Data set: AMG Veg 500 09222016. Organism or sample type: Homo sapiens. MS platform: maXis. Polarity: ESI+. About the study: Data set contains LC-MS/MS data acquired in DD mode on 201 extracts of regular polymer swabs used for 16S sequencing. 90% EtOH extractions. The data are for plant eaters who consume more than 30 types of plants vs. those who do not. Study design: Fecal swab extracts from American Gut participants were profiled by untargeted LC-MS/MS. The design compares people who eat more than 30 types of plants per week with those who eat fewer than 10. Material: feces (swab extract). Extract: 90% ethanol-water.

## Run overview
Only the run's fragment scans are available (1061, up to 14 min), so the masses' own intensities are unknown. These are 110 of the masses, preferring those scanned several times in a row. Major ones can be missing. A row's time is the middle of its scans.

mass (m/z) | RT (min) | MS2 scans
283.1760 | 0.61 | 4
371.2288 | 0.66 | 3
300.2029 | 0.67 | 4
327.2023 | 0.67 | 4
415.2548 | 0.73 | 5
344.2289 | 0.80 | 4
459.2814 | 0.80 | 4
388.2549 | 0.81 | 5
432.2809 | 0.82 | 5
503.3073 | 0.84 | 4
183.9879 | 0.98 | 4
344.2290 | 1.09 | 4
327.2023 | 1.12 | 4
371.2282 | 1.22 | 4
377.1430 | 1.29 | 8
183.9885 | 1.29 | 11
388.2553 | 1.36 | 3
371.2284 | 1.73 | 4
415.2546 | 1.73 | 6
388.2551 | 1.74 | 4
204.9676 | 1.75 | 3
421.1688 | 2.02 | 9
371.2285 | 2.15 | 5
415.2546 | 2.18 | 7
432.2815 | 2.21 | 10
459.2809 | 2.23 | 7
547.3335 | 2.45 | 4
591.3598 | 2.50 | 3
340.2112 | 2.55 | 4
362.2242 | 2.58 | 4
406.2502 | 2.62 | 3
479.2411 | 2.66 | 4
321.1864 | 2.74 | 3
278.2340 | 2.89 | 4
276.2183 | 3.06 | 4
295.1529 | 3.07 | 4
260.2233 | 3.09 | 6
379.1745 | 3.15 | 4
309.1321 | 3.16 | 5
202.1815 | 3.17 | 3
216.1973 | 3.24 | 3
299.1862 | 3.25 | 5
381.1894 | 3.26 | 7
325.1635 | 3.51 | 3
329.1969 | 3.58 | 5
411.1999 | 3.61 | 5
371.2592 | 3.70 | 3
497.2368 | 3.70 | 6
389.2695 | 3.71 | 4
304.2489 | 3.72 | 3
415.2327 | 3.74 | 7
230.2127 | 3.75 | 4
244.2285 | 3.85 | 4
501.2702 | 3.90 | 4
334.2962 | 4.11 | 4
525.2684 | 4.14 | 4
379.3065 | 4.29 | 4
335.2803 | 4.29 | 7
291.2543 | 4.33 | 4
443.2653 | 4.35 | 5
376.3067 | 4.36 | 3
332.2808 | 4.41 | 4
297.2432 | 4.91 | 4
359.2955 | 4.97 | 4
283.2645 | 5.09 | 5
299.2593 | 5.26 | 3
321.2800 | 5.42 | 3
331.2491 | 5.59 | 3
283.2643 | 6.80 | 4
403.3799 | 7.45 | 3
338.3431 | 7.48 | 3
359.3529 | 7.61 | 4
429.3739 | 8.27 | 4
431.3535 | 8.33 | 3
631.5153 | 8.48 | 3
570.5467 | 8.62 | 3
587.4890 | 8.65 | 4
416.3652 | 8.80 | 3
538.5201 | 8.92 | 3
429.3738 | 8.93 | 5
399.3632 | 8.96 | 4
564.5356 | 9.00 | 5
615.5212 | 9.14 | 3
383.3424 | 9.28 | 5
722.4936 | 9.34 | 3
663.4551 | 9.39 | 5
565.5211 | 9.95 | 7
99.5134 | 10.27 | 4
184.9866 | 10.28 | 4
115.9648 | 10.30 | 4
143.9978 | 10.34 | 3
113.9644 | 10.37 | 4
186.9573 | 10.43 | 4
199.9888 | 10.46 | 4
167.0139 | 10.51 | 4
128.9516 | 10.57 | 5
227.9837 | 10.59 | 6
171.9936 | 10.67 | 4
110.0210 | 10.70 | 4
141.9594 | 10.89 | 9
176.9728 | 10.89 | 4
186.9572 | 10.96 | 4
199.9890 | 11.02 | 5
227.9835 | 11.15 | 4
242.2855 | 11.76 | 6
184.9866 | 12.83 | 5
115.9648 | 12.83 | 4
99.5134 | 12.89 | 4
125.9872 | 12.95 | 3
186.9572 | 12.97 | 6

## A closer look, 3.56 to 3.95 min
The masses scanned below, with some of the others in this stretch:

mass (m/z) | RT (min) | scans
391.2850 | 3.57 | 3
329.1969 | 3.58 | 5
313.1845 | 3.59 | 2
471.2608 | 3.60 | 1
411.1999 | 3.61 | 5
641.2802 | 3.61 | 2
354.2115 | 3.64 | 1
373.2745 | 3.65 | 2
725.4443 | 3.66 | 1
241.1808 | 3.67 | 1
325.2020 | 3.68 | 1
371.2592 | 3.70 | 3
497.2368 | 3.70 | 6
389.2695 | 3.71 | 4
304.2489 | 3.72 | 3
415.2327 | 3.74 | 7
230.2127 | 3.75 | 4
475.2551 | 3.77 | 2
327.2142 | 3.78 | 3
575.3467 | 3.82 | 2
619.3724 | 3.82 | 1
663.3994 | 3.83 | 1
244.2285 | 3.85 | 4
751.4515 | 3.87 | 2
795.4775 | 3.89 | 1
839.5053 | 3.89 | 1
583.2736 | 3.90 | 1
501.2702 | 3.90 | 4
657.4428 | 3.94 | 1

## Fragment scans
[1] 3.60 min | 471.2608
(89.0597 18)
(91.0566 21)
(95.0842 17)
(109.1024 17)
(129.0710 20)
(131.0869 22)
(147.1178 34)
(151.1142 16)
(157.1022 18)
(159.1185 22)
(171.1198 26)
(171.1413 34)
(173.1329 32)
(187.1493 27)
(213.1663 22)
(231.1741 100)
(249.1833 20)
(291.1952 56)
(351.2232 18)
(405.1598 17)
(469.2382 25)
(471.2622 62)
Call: Tentative composition C24H39O9+.

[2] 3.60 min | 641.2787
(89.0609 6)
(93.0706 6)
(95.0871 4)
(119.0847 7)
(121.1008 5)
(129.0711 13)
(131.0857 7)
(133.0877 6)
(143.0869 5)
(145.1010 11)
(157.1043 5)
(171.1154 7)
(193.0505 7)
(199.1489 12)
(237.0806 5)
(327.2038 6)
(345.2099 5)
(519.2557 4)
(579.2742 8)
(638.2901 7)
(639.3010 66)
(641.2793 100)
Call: Fragments with one fitting formula: 143.0869 C11H11+, 131.0857 C10H11+, 129.0711 C10H9+, 93.0706 C7H9+, 89.0609 C4H9O2+. No formula scored well. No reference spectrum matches.

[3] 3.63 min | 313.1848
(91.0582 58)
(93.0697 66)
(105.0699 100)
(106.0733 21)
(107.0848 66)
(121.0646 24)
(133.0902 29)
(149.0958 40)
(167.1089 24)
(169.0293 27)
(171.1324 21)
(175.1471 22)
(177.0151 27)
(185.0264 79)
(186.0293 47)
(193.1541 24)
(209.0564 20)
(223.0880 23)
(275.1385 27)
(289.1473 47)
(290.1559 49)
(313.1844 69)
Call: Fragments with one fitting formula: 105.0699 C8H9+, 93.0697 C7H9+. No formula scored well. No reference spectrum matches.

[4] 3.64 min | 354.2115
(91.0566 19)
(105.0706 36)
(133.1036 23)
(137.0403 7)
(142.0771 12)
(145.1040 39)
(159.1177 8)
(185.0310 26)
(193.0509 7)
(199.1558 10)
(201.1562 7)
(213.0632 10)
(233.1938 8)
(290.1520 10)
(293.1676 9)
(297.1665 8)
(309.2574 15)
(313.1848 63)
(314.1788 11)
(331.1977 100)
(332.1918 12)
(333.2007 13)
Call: Fragments with one fitting formula: 159.1177 C12H15+, 105.0706 C8H9+. No formula scored well. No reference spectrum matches.

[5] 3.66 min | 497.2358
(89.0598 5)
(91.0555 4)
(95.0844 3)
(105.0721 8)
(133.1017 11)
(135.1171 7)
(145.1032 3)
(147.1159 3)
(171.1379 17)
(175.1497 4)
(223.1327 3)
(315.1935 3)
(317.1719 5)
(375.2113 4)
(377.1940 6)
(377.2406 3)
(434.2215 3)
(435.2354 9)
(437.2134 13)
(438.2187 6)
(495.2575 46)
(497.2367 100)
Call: Fragments with one fitting formula: 135.1171 C10H15+, 133.1017 C10H13+, 91.0555 C7H7+, 89.0598 C4H9O2+. No formula scored well. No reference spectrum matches.

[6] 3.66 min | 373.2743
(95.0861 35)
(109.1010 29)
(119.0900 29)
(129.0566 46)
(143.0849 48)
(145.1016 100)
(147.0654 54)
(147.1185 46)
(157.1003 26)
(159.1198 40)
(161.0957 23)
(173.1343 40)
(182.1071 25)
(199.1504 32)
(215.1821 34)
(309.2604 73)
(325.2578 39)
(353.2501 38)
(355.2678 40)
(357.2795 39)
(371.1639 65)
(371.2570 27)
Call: Composition C24H37O3+; not identified further.

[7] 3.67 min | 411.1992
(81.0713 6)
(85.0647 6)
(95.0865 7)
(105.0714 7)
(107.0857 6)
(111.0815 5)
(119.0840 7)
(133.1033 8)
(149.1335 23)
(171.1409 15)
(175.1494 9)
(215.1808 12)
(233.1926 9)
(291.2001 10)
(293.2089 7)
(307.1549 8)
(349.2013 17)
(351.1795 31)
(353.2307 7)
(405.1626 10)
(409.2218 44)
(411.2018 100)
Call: Tentative composition C19H32NaO8+. Estimated probability 0.57.
Annotated peaks:
  411.2018: precursor
  351.1795: C17H28NaO6+ (C2H4O2 lost)
  349.2013: C18H30NaO5+ (CH2O3 lost)
  293.2089: C16H30NaO3+
  233.1926: C16H25O+
  215.1808: C16H23+
  175.1494: C13H19+
  149.1335: C11H17+
  111.0815: C7H11O+
  107.0857: C8H11+
  105.0714: C8H9+
  95.0865: C7H11+
  85.0647: C5H9O+

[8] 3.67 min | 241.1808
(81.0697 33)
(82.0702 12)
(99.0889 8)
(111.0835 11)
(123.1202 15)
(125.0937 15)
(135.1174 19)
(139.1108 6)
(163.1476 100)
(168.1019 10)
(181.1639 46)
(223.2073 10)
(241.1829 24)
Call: Tentative composition C14H25O3+. This scan alone may not settle the call.

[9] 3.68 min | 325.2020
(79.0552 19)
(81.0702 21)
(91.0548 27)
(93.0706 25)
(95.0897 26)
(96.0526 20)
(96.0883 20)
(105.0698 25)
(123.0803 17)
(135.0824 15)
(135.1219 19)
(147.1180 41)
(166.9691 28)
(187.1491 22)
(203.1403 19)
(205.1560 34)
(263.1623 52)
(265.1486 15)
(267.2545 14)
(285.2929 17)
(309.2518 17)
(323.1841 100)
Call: Fragments with one fitting formula: 147.1180 C11H15+, 105.0698 C8H9+, 93.0706 C7H9+, 91.0548 C7H7+, 81.0702 C6H9+, 79.0552 C6H7+. Possible markers: 91.0548 (benzyl or tropylium). No formula scored well. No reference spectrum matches.

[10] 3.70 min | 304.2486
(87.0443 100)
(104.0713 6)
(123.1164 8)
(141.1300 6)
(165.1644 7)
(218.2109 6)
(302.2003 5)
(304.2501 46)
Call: Tentative composition C16H34NO4+. Estimated probability 0.81.
Annotated peaks:
  304.2501: precursor
  165.1644: C12H21+
  104.0713: C4H10NO2+
  87.0443: C4H7O2+

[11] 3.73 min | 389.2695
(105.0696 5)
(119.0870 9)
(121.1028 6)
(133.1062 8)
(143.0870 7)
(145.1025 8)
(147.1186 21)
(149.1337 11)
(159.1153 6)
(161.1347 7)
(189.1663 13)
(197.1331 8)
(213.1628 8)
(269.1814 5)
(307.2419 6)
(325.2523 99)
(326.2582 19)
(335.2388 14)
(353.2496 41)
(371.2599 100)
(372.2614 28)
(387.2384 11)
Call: Tentatively 3,12-Diketocholanic acid, CC(CCC(=O)O)C1CCC2C3CCC4CC(=O)CCC4(C)C3CC(=O)C12C or a related isomer (C24H36O4, [M+H]+). Estimated probability 0.51. Likely class: Steroids and steroid derivatives.
Ranked candidates for C24H36O4 [M+H]+:
  0.32 3,12-Diketocholanic acid, CC(CCC(=O)O)C1CCC2C3CCC4CC(=O)CCC4(C)C3CC(=O)C12C
  0.05 7,12-Dioxo-5beta-cholan-24-oic acid, CC(CCC(=O)O)C1CCC2C3C(=O)CC4CCCCC4(C)C3CC(=O)C12C
  0.63 not listed
Annotated peaks:
  371.2599: C24H35O3+ (H2O lost)
  353.2496: C24H33O2+ (2 H2O lost)
  335.2388: C24H31O+ (3 H2O lost)
  307.2419: C23H31+
  197.1331: C15H17+
  149.1337: C11H17+
  147.1186: C11H15+
  145.1025: C11H13+
  143.0870: C11H11+
  121.1028: C9H13+
  119.0870: C9H11+
  105.0696: C8H9+

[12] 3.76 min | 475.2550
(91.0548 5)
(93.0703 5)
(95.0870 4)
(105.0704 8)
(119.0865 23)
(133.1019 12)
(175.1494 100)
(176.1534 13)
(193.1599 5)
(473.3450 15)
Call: Fragments with one fitting formula: 133.1019 C10H13+, 119.0865 C9H11+, 105.0704 C8H9+. No formula scored well. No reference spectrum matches. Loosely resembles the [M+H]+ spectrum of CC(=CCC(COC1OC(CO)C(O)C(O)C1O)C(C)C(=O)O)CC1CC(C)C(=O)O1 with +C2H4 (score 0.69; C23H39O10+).

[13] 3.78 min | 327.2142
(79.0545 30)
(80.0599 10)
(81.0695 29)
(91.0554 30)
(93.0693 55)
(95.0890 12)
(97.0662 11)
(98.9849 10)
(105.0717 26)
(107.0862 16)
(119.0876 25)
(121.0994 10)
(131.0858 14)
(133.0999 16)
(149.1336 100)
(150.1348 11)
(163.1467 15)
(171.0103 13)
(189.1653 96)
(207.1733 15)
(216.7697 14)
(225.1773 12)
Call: Likely formula C18H30O5 ([M+H]+, ion C18H31O5+). This scan alone may not settle the call. Estimated probability 0.91.
Annotated peaks:
  189.1653: C14H21+
  149.1336: C11H17+
  131.0858: C10H11+
  107.0862: C8H11+
  97.0662: C6H9O+
  91.0554: C7H7+
  81.0695: C6H9+
  79.0545: C6H7+

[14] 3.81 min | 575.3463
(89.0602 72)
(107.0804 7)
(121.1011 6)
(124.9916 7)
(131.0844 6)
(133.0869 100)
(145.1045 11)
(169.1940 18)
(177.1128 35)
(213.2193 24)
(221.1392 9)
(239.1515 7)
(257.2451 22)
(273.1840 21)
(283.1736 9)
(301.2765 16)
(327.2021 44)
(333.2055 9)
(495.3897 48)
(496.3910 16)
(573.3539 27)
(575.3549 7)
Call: Tentatively CCCCCCCCCCCCOCCOCCOCCOCCOCCOCCOCCOS(=O)(=O)O or a related isomer (C26H54O11S, [M+H]+). Estimated probability 0.66.
Annotated peaks:
  575.3549: precursor
  495.3897: C26H55O8+ (SO3 lost)
  327.2021: C14H31O8+
  301.2765: C18H37O3+
  283.1736: C16H27O2S+
  239.1515: C10H23O6+
  221.1392: C10H21O5+
  177.1128: C8H17O4+
  145.1045: C8H17S+
  133.0869: C6H13O3+
  124.9916: C2H5O4S+
  121.1011: C9H13+
  89.0602: C4H9O2+

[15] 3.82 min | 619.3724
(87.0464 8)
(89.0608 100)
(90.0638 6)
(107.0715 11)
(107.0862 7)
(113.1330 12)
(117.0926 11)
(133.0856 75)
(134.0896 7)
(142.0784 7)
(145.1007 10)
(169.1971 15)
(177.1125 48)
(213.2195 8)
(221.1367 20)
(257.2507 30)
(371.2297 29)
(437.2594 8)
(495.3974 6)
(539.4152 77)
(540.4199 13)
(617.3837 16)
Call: Tentatively CCCCCCCCCCCCOCCOCCOCCOCCOCCOCCOCCOCCOS(=O)(=O)O or a related isomer (C28H58O12S, [M+H]+). Estimated probability 0.55. Likely class: Organic sulfuric acids and derivatives.
Annotated peaks:
  539.4152: C28H59O9+ (SO3 lost)
  371.2297: C16H35O9+
  221.1367: C14H21S+
  177.1125: C8H17O4+
  117.0926: C6H13O2+
  113.1330: C8H17+
  107.0862: C8H11+
  107.0715: C4H11O3+
  89.0608: C4H9O2+

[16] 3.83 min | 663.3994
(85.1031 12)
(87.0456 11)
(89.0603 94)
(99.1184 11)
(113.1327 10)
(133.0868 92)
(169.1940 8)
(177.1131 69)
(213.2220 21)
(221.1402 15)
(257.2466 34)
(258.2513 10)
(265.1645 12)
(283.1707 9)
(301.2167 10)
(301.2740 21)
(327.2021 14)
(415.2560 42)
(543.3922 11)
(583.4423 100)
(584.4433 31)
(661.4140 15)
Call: Tentatively CCCCCCCCCCCCOCCOCCOCCOCCOCCOCCOCCOCCOCCOS(=O)(=O)O or a related isomer (C30H62O13S, [M+H]+). Estimated probability 0.50. Likely class: Organic sulfuric acids and derivatives.
Ranked candidates for C30H62O13S [M+H]+:
  0.26 CCCCCCCCCCCCOCCOCCOCCOCCOCCOCCOCCOCCOCCOS(=O)(=O)O
  0.74 not listed
Annotated peaks:
  583.4423: C30H63O10+ (SO3 lost)
  415.2560: C18H39O10+
  301.2740: C18H37O3+
  301.2167: C20H29O2+
  283.1707: C19H23O2+
  221.1402: C10H21O5+
  213.2220: C14H29O+
  177.1131: C8H17O4+
  133.0868: C6H13O3+
  113.1327: C8H17+
  89.0603: C4H9O2+

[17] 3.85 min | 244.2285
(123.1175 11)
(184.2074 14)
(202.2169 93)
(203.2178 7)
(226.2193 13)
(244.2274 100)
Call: Tentatively N-lauroylethanolamine, CCCCCCCCCCCC(=O)NCCO or a related isomer (C14H29NO2, [M+H]+). This scan alone may not settle the call. Estimated probability 0.66.
Ranked candidates for C14H29NO2 [M+H]+:
  0.28 N-lauroylethanolamine, CCCCCCCCCCCC(=O)NCCO
  0.72 not listed
Annotated peaks:
  244.2274: precursor
  202.2169: C12H28NO+ (C2H2O lost)
  184.2074: C12H26N+ (C2H4O2 lost)
  123.1175: C9H15+

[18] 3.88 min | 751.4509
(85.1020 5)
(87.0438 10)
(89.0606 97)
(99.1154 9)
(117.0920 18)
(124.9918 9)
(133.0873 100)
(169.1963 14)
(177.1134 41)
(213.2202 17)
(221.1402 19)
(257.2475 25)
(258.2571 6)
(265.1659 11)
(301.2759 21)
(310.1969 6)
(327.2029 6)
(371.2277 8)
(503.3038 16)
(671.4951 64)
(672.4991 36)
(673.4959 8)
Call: Tentative composition C34H71O15S+. Estimated probability 0.70.
Annotated peaks:
  671.4951: C34H71O12+ (SO3 lost)
  327.2029: C14H31O8+
  301.2759: C18H37O3+
  265.1659: C12H25O6+
  257.2475: C16H33O2+
  221.1402: C10H21O5+
  177.1134: C8H17O4+
  169.1963: C12H25+
  133.0873: C6H13O3+
  124.9918: C2H5O4S+
  117.0920: C6H13O2+
  89.0606: C4H9O2+
  87.0438: C4H7O2+
  85.1020: C6H13+

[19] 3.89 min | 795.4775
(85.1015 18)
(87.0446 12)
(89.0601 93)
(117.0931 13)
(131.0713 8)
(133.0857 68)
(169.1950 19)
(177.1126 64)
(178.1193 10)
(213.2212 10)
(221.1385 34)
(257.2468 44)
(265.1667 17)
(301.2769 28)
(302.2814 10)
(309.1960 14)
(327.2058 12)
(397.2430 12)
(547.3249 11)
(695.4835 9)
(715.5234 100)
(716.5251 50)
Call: Tentatively CCCCCCCCCCCCOCCOCCOCCOCCOCCOCCOCCOCCOCCOCCOCCOCCOS(=O)(=O)O or a related isomer (C36H74O16S, [M+H]+). Estimated probability 0.55.
Annotated peaks:
  715.5234: C36H75O13+ (SO3 lost)
  301.2769: C18H37O3+
  265.1667: C12H25O6+
  221.1385: C10H21O5+
  213.2212: C14H29O+
  177.1126: C8H17O4+
  169.1950: C12H25+
  133.0857: C6H13O3+
  131.0713: C6H11O3+
  89.0601: C4H9O2+
  87.0446: C4H7O2+
  85.1015: C6H13+

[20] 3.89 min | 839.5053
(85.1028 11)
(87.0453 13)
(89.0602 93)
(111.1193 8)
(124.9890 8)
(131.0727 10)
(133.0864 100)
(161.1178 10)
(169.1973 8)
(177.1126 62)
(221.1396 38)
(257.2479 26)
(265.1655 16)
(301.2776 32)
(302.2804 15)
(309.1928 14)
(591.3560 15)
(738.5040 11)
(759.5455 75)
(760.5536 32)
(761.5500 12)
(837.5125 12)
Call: Precursor loses HPO3 to 759.5455. Fragments with one fitting formula: 89.0602 C4H9O2+, 87.0453 C4H7O2+. Possible markers: 89.0602 (polyethylene glycol unit). No formula scored well. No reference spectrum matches.

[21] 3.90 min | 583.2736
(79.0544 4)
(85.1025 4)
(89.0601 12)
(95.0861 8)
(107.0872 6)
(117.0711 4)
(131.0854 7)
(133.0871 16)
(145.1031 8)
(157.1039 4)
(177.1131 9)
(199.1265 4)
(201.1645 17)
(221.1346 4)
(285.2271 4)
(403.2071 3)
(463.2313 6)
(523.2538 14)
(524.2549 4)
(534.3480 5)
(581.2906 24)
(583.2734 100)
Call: Tentative composition C27H44NaO12+. This scan alone may not settle the call. Estimated probability 0.67.
Annotated peaks:
  583.2734: precursor
  523.2538: C25H40NaO10+ (C2H4O2 lost)
  463.2313: C23H36NaO8+
  221.1346: C17H17+
  201.1645: C15H21+
  177.1131: C8H17O4+
  133.0871: C6H13O3+
  131.0854: C10H11+
  117.0711: C9H9+
  95.0861: C7H11+
  89.0601: C4H9O2+
  85.1025: C6H13+
  79.0544: C6H7+

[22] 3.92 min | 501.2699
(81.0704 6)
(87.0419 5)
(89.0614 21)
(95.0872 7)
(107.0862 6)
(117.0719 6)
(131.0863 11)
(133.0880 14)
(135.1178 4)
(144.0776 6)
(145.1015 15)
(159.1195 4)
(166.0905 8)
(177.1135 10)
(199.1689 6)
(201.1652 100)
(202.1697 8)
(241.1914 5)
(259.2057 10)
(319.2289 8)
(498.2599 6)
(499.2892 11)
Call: Composition C25H41O10+; not identified further. This scan alone may not settle the call. Estimated probability 0.91.
Annotated peaks:
  319.2289: C20H31O3+
  259.2057: C18H27O+
  201.1652: C15H21+
  177.1135: C8H17O4+
  145.1015: C11H13+
  135.1178: C10H15+
  131.0863: C10H11+
  107.0862: C8H11+
  81.0704: C6H9+

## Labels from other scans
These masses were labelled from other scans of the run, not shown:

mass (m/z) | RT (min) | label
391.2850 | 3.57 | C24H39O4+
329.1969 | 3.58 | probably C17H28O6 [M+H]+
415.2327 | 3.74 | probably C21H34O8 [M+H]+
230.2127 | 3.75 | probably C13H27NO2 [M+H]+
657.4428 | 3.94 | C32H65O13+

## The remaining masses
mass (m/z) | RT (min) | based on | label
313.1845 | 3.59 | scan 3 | unknown
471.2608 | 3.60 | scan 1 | tentatively C24H39O9+
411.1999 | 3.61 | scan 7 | tentatively C19H32NaO8+
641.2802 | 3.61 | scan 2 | unknown
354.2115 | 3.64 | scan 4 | unknown
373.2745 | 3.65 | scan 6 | probably C24H37O3+
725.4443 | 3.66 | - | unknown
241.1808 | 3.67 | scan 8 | tentatively C14H25O3+
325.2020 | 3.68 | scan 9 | unknown
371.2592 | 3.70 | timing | probably [M+H-H2O]+ of the molecule that gives 389.2695 (tentatively 3,12-Diketocholanic acid or an isomer)
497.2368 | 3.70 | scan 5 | unknown
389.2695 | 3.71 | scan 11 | tentatively 3,12-Diketocholanic acid or an isomer, C24H36O4 [M+H]+
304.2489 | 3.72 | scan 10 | tentatively C16H34NO4+
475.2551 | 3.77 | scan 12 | unknown
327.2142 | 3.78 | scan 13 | probably C18H30O5 [M+H]+
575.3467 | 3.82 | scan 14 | tentatively CCCCCCCCCCCCOCCOCCOCCOCCOCCOCCOCCOS(=O)(=O)O or an isomer, C26H54O11S [M+H]+, usually a lab contaminant
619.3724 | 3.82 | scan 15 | tentatively CCCCCCCCCCCCOCCOCCOCCOCCOCCOCCOCCOCCOS(=O)(=O)O or an isomer, C28H58O12S [M+H]+, usually a lab contaminant
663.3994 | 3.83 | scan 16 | tentatively CCCCCCCCCCCCOCCOCCOCCOCCOCCOCCOCCOCCOCCOS(=O)(=O)O or an isomer, C30H62O13S [M+H]+, usually a lab contaminant
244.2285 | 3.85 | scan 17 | tentatively N-lauroylethanolamine or an isomer, C14H29NO2 [M+H]+
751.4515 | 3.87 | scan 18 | tentatively C34H71O15S+
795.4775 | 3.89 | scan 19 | tentatively CCCCCCCCCCCCOCCOCCOCCOCCOCCOCCOCCOCCOCCOCCOCCOCCOS(=O)(=O)O or an isomer, C36H74O16S [M+H]+, usually a lab contaminant
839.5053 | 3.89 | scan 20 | unknown
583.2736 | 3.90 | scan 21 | tentatively C27H44NaO12+
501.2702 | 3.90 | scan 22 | probably C25H41O10+

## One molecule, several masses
- At 3.71 min, 2 masses probably come from one molecule, tentatively 3,12-Diketocholanic acid or an isomer (C24H36O4): 389.2695 [M+H]+ and 371.2592 [M+H-H2O]+.